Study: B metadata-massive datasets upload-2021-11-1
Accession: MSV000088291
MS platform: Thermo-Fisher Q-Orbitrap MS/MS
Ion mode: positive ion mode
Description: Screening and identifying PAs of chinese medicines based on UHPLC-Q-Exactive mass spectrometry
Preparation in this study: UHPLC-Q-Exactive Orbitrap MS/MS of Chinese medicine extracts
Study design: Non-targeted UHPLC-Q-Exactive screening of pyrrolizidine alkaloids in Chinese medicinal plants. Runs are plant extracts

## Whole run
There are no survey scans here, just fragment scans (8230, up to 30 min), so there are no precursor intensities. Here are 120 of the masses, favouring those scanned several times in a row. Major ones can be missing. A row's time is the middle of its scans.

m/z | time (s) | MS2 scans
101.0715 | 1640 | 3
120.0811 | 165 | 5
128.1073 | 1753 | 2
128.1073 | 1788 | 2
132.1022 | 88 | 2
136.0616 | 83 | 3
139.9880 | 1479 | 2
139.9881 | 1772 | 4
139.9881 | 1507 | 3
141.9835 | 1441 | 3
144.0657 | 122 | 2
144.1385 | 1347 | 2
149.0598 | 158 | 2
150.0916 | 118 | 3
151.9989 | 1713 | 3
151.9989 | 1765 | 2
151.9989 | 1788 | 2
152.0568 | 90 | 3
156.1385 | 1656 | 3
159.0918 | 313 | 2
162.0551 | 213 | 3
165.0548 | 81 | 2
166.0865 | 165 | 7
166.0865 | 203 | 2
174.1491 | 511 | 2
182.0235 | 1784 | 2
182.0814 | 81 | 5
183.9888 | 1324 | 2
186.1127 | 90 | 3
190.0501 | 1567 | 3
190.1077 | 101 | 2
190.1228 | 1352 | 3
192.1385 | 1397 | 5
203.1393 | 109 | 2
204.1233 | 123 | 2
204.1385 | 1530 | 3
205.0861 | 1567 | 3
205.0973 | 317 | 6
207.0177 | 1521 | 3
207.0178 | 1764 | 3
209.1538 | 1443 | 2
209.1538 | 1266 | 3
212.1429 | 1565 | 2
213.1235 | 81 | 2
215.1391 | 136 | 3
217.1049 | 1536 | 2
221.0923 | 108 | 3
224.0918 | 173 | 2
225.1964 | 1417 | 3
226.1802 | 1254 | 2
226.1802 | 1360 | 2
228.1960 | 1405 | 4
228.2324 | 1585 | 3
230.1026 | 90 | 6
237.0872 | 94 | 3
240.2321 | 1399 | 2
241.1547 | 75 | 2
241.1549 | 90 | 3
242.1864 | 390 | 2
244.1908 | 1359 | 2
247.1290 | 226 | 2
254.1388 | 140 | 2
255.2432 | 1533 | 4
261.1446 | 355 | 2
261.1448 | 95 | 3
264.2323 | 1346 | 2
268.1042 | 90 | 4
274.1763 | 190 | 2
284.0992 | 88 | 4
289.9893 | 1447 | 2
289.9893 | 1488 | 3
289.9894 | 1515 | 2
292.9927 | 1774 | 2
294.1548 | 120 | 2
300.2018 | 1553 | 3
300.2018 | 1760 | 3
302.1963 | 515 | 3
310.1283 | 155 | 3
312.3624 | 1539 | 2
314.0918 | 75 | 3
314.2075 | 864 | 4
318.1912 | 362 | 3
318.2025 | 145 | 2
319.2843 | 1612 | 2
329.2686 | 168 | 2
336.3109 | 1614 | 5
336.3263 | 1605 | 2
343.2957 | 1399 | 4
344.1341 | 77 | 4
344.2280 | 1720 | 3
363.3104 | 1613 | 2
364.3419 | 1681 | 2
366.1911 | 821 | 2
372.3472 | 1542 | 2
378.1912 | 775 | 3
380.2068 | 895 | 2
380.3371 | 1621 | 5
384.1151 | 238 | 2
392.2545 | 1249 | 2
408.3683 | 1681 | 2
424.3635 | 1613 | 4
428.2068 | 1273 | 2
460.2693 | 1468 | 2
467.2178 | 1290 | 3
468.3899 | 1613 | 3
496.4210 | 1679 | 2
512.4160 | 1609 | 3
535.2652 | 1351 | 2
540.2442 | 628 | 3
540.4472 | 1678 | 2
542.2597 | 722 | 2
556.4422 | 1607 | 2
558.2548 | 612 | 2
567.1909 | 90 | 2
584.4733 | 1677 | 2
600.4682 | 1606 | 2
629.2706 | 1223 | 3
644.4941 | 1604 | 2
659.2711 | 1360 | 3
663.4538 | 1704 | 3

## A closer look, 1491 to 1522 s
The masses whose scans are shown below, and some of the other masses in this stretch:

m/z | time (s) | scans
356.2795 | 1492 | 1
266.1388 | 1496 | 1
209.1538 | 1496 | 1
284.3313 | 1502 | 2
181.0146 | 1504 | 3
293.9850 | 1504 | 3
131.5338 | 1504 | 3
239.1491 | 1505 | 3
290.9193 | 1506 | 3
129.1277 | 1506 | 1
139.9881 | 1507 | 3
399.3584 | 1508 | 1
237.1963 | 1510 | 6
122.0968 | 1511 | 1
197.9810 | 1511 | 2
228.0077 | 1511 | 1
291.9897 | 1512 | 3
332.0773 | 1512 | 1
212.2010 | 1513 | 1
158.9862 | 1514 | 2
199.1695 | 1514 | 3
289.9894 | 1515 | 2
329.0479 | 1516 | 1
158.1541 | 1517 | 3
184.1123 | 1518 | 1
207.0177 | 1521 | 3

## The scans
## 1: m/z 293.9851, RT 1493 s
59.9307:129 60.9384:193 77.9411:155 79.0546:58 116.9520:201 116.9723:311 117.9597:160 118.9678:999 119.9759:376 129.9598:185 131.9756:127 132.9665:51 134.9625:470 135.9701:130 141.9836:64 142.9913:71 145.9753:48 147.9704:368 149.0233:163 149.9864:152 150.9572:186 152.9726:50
Reads as inorganic or metal-containing ion. Estimated probability 0.80.

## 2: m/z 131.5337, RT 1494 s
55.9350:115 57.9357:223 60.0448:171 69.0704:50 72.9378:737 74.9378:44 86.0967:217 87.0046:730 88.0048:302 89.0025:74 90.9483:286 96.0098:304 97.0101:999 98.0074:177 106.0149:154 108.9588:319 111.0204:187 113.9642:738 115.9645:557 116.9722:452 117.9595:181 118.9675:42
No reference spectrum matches. No formula scored well.

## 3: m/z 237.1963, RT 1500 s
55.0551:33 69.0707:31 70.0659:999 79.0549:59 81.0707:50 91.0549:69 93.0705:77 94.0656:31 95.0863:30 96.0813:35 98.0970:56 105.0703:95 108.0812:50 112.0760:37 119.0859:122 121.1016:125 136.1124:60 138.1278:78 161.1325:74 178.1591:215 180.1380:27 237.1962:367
Ion C14H25N2O+, likely [M+H]+ of C14H24N2O; structure open. Estimated probability 0.76.
Peaks: m/z 70.0659 C4H8N+ | m/z 79.0549 C6H7+ | m/z 81.0707 C6H9+ | m/z 91.0549 C7H7+ | m/z 93.0705 C7H9+ | m/z 98.0970 C6H12N+ | m/z 105.0703 C8H9+ | m/z 108.0812 C7H10N+ | m/z 119.0859 C9H11+ | m/z 121.1016 C9H13+ | m/z 136.1124 C9H14N+ | m/z 138.1278 C9H16N+ (loss of C5H9NO) | m/z 161.1325 C12H17+ (loss of C2H8N2O) | m/z 178.1591 C12H20N+ (loss of C2H5NO) | m/z 237.1962 precursor

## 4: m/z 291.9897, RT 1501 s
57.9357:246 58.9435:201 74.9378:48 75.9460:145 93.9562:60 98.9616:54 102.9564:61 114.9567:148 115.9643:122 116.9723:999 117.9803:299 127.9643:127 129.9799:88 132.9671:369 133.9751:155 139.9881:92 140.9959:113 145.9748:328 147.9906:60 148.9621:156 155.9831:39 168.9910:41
Reads as inorganic or metal-containing ion. Estimated probability 0.80.

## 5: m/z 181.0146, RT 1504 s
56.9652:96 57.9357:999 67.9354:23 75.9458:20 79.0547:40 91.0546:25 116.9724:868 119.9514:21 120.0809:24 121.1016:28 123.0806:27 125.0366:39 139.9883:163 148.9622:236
Reads as inorganic or metal-containing ion. Estimated probability 0.80.

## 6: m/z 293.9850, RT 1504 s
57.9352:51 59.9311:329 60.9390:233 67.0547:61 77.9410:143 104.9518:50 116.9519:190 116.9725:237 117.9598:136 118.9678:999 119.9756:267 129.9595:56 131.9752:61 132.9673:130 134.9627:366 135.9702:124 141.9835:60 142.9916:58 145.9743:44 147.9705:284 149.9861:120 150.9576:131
Reads as inorganic or metal-containing ion. Estimated probability 0.80.

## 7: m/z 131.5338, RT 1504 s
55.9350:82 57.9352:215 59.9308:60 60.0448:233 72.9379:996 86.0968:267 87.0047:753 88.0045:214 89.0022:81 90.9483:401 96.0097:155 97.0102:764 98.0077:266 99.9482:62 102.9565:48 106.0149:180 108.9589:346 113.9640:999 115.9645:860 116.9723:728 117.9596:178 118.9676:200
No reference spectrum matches. No formula scored well.

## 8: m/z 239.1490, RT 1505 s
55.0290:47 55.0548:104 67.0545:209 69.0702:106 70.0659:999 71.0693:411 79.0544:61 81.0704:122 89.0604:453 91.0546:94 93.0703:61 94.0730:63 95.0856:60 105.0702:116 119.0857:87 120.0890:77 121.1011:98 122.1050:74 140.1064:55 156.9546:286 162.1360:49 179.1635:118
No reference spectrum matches. No formula scored well.

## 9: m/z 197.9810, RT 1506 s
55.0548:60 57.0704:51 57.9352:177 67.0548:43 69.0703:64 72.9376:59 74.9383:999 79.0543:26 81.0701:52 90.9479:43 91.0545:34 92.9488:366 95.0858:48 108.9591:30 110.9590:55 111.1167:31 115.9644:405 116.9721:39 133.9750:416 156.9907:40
Reads as inorganic or metal-containing ion. Estimated probability 0.80.

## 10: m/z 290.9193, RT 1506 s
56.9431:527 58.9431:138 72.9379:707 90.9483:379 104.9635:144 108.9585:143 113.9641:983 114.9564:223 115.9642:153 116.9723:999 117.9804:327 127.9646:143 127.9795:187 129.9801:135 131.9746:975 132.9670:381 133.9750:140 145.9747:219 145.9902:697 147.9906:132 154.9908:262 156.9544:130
Reads as inorganic or metal-containing ion. Estimated probability 0.80.

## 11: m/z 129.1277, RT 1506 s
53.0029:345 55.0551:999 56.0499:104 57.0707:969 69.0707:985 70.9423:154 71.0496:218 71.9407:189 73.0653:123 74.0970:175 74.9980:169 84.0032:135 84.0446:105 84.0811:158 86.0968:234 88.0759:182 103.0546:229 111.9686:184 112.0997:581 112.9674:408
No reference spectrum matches. No formula scored well. Losses from the precursor: C4H8 to 73.0653. Fragments with one fitting formula: 86.0968 C5H12N+, 84.0811 C5H10N+, 74.0970 C4H12N+, 73.0653 C4H9O+, 71.0496 C4H7O+, 56.0499 C3H6N+. Possible markers: 86.0968 (leucine or isoleucine immonium), 84.0811 (lysine or pipecolate immonium).

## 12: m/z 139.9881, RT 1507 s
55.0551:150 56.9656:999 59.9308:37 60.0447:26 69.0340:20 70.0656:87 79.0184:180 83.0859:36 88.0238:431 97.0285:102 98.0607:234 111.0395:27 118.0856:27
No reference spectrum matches. No formula scored well.

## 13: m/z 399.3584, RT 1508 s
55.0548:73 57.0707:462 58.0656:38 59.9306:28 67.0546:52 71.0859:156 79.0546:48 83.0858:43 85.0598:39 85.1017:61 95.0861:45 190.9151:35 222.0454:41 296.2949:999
[M+H]+ of C23H46N2O3; probably pendecamaine, CCCCCCCCCCCCCCCC(=O)NCCC[N+](C)(C)CC(=O)[O-] or a near isomer. Estimated probability 0.81. Class: Carboxylic acids and derivatives.
Peaks: m/z 55.0548 C4H7+ | m/z 57.0707 C4H9+ | m/z 67.0546 C5H7+ | m/z 71.0859 C5H11+ | m/z 79.0546 C6H7+ | m/z 83.0858 C6H11+ | m/z 85.1017 C6H13+ | m/z 95.0861 C7H11+ | m/z 296.2949 C19H38NO+

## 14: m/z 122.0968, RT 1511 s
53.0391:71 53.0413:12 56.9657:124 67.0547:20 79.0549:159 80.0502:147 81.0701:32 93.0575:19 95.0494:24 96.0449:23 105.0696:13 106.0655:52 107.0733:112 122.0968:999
[M+H]+ of C8H11N; best candidate, uncertain: 2,4,6-Trimethylpyridine, Cc1cc(C)nc(C)c1. Estimated probability 0.60. Class: Pyridines and derivatives.
Ranked candidates for C8H11N [M+H]+: 2,4,6-Trimethylpyridine, Cc1cc(C)nc(C)c1: 0.60 | 2,3,6-trimethylpyridine, Cc1ccc(C)c(C)n1: 0.06 | other: 0.34
Peaks: m/z 53.0391 C4H5+ (loss of C4H7N) | m/z 67.0547 C5H7+ (loss of C3H5N) | m/z 79.0549 C6H7+ (loss of C2H5N) | m/z 80.0502 C5H6N+ (loss of C3H6) | m/z 81.0701 C6H9+ (loss of C2H3N) | m/z 93.0575 C6H7N+• | m/z 105.0696 C8H9+ (loss of NH3) | m/z 106.0655 C7H8N+ (loss of CH4) | m/z 107.0733 C7H9N+• | m/z 122.0968 precursor

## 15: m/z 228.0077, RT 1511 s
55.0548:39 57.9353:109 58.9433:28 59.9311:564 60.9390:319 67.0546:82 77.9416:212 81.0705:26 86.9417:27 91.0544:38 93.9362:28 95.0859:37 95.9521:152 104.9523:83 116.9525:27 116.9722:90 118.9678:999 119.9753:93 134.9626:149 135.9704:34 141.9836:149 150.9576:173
Reads as inorganic or metal-containing ion. Estimated probability 0.80.

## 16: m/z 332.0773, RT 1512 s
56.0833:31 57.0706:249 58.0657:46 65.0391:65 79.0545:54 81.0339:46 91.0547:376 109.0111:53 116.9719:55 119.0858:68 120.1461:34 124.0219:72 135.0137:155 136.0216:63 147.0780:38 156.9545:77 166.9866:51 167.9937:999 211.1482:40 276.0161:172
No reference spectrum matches. No formula scored well. Losses from the precursor: C4H8 to 276.0161. Fragments with one fitting formula: 119.0858 C9H11+, 91.0547 C7H7+, 79.0545 C6H7+, 65.0391 C5H5+. Possible markers: 91.0547 (benzyl or tropylium).

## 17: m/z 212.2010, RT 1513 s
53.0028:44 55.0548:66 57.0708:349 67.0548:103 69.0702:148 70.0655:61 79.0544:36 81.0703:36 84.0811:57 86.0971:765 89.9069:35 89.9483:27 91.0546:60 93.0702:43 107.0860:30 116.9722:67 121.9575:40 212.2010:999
Ion C13H26NO+, likely [M+H]+ of C13H25NO; structure open. Estimated probability 0.73.
Peaks: m/z 53.0028 C3HO+ | m/z 55.0548 C4H7+ | m/z 57.0708 C4H9+ | m/z 67.0548 C5H7+ | m/z 69.0702 C5H9+ | m/z 70.0655 C4H8N+ | m/z 79.0544 C6H7+ | m/z 81.0703 C6H9+ | m/z 84.0811 C5H10N+ | m/z 86.0971 C5H12N+ | m/z 91.0546 C7H7+ | m/z 93.0702 C7H9+ | m/z 212.2010 precursor

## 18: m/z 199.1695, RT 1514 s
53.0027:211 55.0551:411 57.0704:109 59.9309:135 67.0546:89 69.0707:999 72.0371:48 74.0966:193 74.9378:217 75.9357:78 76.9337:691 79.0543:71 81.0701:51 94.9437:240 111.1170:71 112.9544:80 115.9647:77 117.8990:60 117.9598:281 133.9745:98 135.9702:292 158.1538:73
Best ion formula, uncertain: C12H23O2+. This spectrum alone may not be enough to confirm it. Some main peaks are unassigned, so the spectrum may be mixed.

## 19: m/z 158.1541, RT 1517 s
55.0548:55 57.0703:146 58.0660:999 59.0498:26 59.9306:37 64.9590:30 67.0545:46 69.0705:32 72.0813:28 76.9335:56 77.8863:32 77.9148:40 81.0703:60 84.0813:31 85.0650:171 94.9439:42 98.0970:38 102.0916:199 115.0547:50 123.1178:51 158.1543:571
Likely 2,2,6,6-Tetramethyl-4-piperidinol, CC1(C)CC(O)CC(C)(C)N1 (C9H19NO, [M+H]+). Estimated probability 0.74.
Ranked candidates for C9H19NO [M+H]+: 2,2,6,6-Tetramethyl-4-piperidinol, CC1(C)CC(O)CC(C)(C)N1: 0.74 | other: 0.26
Peaks: m/z 55.0548 C4H7+ | m/z 57.0703 C4H9+ | m/z 58.0660 C3H8N+ | m/z 67.0545 C5H7+ | m/z 81.0703 C6H9+ | m/z 85.0650 C5H9O+ (loss of C4H11N) | m/z 102.0916 C5H12NO+ (loss of C4H8) | m/z 123.1178 C9H15+ (loss of H2O + NH3) | m/z 158.1543 precursor

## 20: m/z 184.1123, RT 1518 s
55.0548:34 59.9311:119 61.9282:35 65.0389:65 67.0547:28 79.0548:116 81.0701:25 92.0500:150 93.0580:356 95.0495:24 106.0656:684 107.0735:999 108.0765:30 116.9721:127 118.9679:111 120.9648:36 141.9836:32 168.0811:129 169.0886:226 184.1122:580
[M+H]+ of C13H13N; a weak lead is 4-methyl-N-phenylaniline, Cc1ccc(Nc2ccccc2)cc1 or something close to it. Estimated probability 0.52. Class: Benzene and substituted derivatives.
Peaks: m/z 65.0389 C5H5+ | m/z 79.0548 C6H7+ | m/z 92.0500 C6H6N+ (loss of C7H8) | m/z 93.0580 C6H7N+• | m/z 106.0656 C7H8N+ (loss of C6H6) | m/z 107.0735 C7H9N+• | m/z 168.0811 C12H10N+ (loss of CH4) | m/z 169.0886 C12H11N+• | m/z 184.1122 precursor

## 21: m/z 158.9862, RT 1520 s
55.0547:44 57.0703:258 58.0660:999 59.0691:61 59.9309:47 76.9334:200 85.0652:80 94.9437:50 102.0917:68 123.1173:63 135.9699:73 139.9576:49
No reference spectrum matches. No formula scored well.

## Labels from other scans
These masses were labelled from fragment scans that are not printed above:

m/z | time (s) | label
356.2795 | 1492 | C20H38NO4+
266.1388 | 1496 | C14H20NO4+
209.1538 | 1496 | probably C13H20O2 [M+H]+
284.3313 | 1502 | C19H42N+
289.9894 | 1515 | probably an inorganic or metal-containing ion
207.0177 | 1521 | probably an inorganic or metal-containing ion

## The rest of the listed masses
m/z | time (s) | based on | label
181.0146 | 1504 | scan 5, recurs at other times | probably an inorganic or metal-containing ion (perhaps background, or a peak's tail)
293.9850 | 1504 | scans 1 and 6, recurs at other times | probably an inorganic or metal-containing ion (perhaps background, or a peak's tail)
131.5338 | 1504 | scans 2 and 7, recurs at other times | not assigned (perhaps background, or a peak's tail)
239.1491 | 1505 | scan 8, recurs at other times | not assigned (perhaps background, or a peak's tail)
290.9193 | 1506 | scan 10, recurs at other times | probably an inorganic or metal-containing ion (perhaps background, or a peak's tail)
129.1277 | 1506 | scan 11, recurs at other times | not assigned (perhaps background, or a peak's tail)
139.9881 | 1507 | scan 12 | not assigned
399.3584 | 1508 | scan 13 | likely pendecamaine or an isomer, C23H46N2O3 [M+H]+, usually a lab contaminant
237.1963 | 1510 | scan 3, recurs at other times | probably C14H24N2O [M+H]+ (perhaps background, or a peak's tail)
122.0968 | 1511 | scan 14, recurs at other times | tentatively 2,4,6-Trimethylpyridine, C8H11N [M+H]+, usually a lab contaminant (perhaps background, or a peak's tail)
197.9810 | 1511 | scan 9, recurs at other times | probably an inorganic or metal-containing ion (perhaps background, or a peak's tail)
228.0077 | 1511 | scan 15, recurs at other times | probably an inorganic or metal-containing ion (perhaps background, or a peak's tail)
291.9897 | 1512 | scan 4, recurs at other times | probably an inorganic or metal-containing ion (perhaps background, or a peak's tail)
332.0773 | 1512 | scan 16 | not assigned
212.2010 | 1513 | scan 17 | probably C13H25NO [M+H]+
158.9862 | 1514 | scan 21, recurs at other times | not assigned (perhaps background, or a peak's tail)
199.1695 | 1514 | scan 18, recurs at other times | tentatively C12H23O2+ (the spectrum may be mixed) (perhaps background, or a peak's tail)
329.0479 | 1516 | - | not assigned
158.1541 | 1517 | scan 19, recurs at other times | likely 2,2,6,6-Tetramethyl-4-piperidinol, C9H19NO [M+H]+, usually a lab contaminant (perhaps background, or a peak's tail)
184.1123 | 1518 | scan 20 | tentatively 4-methyl-N-phenylaniline or an isomer, C13H13N [M+H]+, usually a lab contaminant